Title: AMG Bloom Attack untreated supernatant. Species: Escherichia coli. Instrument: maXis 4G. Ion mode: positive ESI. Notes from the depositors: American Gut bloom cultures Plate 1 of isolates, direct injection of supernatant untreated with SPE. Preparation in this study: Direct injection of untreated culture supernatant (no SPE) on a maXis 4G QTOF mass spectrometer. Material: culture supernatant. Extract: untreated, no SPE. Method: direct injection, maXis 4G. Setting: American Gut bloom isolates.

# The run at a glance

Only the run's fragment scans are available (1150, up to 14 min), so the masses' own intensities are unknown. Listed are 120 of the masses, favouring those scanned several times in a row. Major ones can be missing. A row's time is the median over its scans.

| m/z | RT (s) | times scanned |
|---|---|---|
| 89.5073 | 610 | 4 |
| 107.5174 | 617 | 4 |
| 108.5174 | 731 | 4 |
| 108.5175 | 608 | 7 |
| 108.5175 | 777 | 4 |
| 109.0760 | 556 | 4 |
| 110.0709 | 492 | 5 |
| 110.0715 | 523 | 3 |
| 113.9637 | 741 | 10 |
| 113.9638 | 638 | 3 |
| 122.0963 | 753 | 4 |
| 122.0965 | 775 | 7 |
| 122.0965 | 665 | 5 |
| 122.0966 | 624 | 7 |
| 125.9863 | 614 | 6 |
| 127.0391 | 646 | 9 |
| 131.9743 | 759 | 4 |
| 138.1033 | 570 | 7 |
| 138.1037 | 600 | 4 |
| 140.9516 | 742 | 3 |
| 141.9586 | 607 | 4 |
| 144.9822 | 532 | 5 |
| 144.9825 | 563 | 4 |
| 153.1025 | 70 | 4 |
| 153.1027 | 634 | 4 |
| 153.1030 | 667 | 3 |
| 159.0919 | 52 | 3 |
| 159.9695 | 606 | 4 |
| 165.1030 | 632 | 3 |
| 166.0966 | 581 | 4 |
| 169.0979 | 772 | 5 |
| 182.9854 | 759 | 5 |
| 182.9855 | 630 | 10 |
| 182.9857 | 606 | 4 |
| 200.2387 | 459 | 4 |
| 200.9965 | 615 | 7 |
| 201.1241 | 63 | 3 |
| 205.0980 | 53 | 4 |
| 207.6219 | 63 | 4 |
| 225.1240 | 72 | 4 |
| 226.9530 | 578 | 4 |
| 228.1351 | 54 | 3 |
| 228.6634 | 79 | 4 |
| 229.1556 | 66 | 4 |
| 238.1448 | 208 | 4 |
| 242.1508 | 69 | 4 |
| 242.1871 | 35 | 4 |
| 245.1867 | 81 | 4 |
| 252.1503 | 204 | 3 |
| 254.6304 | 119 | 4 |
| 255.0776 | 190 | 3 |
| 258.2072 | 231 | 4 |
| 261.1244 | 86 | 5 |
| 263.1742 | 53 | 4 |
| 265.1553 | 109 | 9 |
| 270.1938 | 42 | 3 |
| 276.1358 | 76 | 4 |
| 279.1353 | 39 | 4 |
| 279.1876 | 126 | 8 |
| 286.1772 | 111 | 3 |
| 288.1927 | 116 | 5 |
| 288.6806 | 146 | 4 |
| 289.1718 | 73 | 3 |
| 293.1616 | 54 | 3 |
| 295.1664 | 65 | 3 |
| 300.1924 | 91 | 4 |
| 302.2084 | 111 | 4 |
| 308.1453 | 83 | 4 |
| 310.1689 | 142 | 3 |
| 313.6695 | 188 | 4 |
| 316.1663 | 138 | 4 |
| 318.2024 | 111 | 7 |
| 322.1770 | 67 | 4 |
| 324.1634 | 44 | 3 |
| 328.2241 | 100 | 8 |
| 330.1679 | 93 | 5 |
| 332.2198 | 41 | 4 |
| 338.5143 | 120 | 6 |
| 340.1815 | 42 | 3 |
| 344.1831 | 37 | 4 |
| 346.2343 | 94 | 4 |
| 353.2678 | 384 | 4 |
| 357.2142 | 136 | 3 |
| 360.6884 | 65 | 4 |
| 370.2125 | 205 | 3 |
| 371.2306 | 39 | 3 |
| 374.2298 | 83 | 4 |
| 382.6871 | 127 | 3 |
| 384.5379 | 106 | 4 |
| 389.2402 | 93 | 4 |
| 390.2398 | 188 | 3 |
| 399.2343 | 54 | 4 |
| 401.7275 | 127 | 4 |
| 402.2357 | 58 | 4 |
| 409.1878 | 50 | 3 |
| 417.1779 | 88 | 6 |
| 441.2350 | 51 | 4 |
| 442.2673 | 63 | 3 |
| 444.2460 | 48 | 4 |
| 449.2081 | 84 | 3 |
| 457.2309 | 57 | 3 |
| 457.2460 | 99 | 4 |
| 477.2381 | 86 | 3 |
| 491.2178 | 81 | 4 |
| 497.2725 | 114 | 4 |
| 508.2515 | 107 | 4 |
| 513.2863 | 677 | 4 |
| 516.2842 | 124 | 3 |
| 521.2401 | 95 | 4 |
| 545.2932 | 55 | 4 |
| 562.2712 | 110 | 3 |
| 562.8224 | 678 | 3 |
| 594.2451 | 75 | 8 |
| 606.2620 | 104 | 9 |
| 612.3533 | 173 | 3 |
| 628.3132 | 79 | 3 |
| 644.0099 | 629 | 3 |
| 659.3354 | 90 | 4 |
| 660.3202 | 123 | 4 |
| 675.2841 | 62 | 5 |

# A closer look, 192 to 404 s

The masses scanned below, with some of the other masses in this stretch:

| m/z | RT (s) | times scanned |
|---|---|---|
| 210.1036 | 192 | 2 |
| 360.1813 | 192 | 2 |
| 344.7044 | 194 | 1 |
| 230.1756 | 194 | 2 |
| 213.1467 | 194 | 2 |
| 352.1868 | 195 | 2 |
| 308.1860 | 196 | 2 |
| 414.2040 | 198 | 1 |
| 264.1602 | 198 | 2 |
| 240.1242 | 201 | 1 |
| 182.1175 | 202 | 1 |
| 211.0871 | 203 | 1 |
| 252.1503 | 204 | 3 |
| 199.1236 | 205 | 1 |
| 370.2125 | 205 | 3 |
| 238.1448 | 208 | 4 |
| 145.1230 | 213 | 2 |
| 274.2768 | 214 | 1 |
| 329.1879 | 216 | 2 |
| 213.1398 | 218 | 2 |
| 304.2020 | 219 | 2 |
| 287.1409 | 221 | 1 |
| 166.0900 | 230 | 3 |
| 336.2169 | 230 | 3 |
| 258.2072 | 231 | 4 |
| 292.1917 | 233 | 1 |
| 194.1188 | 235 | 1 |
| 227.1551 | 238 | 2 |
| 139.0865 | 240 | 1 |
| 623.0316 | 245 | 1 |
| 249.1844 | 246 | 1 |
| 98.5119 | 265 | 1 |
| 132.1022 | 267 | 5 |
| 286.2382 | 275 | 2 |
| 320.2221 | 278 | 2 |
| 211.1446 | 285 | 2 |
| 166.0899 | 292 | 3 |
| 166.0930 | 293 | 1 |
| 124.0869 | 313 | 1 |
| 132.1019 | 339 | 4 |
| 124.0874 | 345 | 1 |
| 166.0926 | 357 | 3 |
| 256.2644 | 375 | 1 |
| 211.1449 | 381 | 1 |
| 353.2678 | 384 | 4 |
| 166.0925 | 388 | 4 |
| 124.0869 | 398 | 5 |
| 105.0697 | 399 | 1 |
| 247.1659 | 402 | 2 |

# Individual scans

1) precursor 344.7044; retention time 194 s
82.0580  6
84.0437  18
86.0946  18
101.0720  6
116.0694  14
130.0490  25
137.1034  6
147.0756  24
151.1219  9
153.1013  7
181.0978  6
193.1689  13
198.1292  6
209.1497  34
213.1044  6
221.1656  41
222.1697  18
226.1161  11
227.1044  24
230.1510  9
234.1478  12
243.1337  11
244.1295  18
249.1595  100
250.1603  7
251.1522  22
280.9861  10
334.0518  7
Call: Low-mass fragments fit 101.0720 C4H9N2O+, 84.0437 C4H6NO+. Possible markers: 84.0437 (glutamate or glutamine fragment). Formula: undetermined. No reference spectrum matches.

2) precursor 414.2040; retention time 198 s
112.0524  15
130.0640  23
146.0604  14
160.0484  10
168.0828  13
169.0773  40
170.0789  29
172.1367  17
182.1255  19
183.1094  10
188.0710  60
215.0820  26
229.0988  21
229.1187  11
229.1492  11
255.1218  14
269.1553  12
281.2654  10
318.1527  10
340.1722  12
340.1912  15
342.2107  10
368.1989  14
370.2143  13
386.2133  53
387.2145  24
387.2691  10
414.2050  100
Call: Mass differences fit CO2 to 370.2143, CH2O2 to 368.1989. Assigned ions: 340.1912 C21H26NO3+, 229.0988 C13H13N2O2+, 215.0820 C12H11N2O2+, 188.0710 C11H10NO2+. Ion formula probably C22H28N3O5+.

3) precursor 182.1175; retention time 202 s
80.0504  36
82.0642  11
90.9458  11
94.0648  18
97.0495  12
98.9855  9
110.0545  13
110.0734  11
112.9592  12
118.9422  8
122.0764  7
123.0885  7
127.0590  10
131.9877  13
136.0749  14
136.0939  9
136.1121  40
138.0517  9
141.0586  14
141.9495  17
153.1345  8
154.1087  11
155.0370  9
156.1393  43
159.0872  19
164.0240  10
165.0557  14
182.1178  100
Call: Mass differences fit CH2O2 to 136.1121, C2H6O to 136.0749. Assigned product ions: 136.1121 C9H14N+, 94.0648 C6H8N+, 80.0504 C5H6N+. Likely formula C10H15NO2 ([M+H]+, ion C10H16NO2+).

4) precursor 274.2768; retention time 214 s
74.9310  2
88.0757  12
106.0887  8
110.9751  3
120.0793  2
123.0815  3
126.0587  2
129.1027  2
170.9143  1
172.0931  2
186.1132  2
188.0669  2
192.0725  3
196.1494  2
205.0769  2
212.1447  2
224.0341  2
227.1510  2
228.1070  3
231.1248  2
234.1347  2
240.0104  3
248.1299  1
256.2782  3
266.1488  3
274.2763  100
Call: Ion formula C16H36NO2+; adduct and structure open. A better scan would help confirm this.

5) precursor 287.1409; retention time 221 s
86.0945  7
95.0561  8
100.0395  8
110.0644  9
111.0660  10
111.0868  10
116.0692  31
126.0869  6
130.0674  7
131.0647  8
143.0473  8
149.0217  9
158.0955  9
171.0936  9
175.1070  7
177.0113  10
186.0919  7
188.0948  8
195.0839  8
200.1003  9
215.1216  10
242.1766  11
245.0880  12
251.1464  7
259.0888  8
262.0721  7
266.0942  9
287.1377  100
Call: Ion formula probably C16H19N2O3+. A better scan would help confirm this.

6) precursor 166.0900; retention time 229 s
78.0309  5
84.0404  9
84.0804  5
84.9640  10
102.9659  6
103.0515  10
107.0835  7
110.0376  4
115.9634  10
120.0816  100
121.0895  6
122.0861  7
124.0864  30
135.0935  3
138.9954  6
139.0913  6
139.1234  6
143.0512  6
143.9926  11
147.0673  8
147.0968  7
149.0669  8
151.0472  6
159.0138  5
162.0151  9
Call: Formula: undetermined. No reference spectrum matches.

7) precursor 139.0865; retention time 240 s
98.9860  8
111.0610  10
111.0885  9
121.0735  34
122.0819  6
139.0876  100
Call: Likely formula C7H10N2O ([M+H]+, ion C7H11N2O+).

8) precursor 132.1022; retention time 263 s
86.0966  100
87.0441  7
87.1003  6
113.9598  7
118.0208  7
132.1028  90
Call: Likely formula C6H13NO2 ([M+H]+, ion C6H14NO2+). Class: Carboxylic acids and derivatives.
Chance of each structure for C6H13NO2 [M+H]+:
Leucine, CC(C)CC(N)C(=O)O 0.32
Isoleucine, CCC(C)C(N)C(=O)O 0.05
not listed 0.63

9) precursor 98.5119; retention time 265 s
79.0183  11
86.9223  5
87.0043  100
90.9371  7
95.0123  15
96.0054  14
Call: Formula: undetermined. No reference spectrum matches.

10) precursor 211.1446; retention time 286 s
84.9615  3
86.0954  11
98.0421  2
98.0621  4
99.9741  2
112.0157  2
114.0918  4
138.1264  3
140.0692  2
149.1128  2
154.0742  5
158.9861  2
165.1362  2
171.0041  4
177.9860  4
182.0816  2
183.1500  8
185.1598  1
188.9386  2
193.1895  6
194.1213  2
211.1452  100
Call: Mass differences fit CO to 183.1500. Fragments: 183.1500 C10H19N2O+, 114.0918 C6H12NO+. Ion formula C11H19N2O2+; adduct and structure open.

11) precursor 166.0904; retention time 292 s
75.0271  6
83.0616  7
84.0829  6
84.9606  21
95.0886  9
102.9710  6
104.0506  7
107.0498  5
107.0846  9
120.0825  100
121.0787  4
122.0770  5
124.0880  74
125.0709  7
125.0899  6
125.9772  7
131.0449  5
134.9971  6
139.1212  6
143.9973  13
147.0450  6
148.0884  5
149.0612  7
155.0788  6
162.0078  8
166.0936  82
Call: Formula: undetermined. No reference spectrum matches.

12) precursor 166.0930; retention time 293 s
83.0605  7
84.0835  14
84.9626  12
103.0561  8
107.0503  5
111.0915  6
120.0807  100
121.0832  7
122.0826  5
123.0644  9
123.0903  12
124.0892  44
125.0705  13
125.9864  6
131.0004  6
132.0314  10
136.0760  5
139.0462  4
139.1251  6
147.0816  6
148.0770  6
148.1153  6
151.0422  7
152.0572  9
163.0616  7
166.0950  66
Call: Low-mass fragments fit 111.0915 C6H11N2+. Formula: undetermined. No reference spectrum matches.

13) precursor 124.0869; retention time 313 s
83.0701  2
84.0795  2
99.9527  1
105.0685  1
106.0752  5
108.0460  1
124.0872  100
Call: Ion formula probably C6H10N3+. A better scan would help confirm this.

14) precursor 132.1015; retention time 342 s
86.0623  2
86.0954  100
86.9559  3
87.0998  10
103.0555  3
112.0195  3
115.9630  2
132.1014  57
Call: Mass differences fit CH2O2 to 86.0954. Likely formula C6H13NO2 ([M+H]+, ion C6H14NO2+). A better scan would help confirm this.
Chance of each structure for C6H13NO2 [M+H]+:
Leucine, CC(C)CC(N)C(=O)O 0.45
Isoleucine, CCC(C)C(N)C(=O)O 0.06
not listed 0.49

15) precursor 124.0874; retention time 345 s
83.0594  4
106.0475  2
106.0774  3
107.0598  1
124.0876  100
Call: Fragments: 107.0598 C6H7N2+, 83.0594 C4H7N2+. Ion formula C6H10N3+; adduct and structure open.

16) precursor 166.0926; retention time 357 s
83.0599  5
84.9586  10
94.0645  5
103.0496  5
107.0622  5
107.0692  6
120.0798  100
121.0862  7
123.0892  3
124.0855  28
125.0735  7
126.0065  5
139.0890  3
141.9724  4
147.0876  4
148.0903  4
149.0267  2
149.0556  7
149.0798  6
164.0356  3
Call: Low-mass fragments fit 83.0599 C4H7N2+. Formula: undetermined. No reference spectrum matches.

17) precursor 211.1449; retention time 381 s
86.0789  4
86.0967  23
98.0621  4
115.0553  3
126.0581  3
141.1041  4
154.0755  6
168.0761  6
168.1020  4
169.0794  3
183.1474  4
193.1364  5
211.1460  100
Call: Low-mass fragments fit 86.0967 C5H12N+. Possible markers: 86.0967 (leucine or isoleucine immonium). Ranked ion formulas (unconfirmed): C11H19N2O2+, score 0.76. Top candidate: [M+H]+ of C11H18N2O2. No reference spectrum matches.

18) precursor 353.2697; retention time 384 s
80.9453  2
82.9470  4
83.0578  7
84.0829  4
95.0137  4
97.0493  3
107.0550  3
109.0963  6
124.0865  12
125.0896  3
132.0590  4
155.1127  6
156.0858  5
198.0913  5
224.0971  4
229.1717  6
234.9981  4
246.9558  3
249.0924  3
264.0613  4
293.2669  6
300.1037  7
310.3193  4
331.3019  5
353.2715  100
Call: Low-mass fragments fit 124.0865 C6H10N3+, 95.0137 C5H3O2+. Formula: undetermined. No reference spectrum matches.

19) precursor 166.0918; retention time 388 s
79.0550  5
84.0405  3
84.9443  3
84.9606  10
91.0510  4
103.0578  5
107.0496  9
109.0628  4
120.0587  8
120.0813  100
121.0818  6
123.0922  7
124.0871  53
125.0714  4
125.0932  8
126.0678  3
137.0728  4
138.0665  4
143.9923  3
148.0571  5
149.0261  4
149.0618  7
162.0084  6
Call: Formula: undetermined. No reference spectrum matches.

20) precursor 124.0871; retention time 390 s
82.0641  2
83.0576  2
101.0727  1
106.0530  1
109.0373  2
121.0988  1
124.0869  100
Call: Ion formula C6H10N3+; adduct and structure open.

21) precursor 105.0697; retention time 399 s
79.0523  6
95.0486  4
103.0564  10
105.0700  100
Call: Ion formula C8H9+; adduct and structure open. A better scan would help confirm this.

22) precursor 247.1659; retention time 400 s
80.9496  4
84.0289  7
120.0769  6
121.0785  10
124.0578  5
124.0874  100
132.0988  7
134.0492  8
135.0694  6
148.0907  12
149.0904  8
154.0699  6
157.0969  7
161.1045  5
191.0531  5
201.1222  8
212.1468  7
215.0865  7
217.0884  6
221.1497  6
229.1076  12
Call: Ion formula C12H19N6+; adduct and structure open. A better scan would help confirm this.

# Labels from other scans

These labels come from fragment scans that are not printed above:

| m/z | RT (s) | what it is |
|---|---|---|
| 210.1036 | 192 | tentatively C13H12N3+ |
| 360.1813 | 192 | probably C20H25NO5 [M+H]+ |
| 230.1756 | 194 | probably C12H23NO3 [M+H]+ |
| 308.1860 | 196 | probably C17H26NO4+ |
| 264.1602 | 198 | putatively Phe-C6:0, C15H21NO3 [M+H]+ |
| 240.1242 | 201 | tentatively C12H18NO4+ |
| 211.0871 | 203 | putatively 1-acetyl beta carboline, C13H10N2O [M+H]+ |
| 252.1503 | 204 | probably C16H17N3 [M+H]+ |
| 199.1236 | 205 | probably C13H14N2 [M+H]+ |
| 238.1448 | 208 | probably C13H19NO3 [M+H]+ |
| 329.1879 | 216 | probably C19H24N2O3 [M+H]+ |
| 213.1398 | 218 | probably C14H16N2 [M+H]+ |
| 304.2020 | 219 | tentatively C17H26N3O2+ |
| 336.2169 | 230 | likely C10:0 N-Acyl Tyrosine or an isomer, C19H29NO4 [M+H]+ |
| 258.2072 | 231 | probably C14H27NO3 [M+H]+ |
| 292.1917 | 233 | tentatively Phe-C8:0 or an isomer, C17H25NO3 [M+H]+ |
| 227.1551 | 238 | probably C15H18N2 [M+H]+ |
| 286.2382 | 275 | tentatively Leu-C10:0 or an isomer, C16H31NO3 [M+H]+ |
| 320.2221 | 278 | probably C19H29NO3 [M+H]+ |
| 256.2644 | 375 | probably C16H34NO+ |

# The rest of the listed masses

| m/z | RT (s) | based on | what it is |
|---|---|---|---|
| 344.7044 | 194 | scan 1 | unknown |
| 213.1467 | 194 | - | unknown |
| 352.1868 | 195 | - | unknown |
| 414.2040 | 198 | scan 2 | tentatively C22H28N3O5+ |
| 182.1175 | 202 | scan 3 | probably C10H15NO2 [M+H]+ |
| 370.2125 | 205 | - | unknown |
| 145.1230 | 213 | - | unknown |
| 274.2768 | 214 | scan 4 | probably C16H36NO2+ |
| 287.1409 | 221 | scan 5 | tentatively C16H19N2O3+ |
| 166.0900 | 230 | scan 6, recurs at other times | unknown (perhaps background, or a peak's tail) |
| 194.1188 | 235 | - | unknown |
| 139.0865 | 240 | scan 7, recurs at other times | probably C7H10N2O [M+H]+ (perhaps background, or a peak's tail) |
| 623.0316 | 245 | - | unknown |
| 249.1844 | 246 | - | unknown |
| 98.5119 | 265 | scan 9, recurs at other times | unknown (perhaps background, or a peak's tail) |
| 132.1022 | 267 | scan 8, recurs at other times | probably C6H13NO2 [M+H]+ (perhaps background, or a peak's tail) |
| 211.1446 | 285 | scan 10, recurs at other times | probably C11H19N2O2+ (perhaps background, or a peak's tail) |
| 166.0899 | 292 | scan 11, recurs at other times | unknown (perhaps background, or a peak's tail) |
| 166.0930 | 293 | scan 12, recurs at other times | unknown (perhaps background, or a peak's tail) |
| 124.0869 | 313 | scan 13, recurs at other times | tentatively C6H10N3+ (perhaps background, or a peak's tail) |
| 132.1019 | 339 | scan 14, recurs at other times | probably C6H13NO2 [M+H]+ (perhaps background, or a peak's tail) |
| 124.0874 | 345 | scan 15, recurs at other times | C6H10N3+ (perhaps background, or a peak's tail) |
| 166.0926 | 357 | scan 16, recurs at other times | unknown (perhaps background, or a peak's tail) |
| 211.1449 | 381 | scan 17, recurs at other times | unknown (perhaps background, or a peak's tail) |
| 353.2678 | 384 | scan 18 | unknown |
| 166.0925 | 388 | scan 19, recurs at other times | unknown (perhaps background, or a peak's tail) |
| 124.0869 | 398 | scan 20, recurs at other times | probably C6H10N3+ (perhaps background, or a peak's tail) |
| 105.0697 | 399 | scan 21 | probably C8H9+ |
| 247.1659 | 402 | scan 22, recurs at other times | probably C12H19N6+ (perhaps background, or a peak's tail) |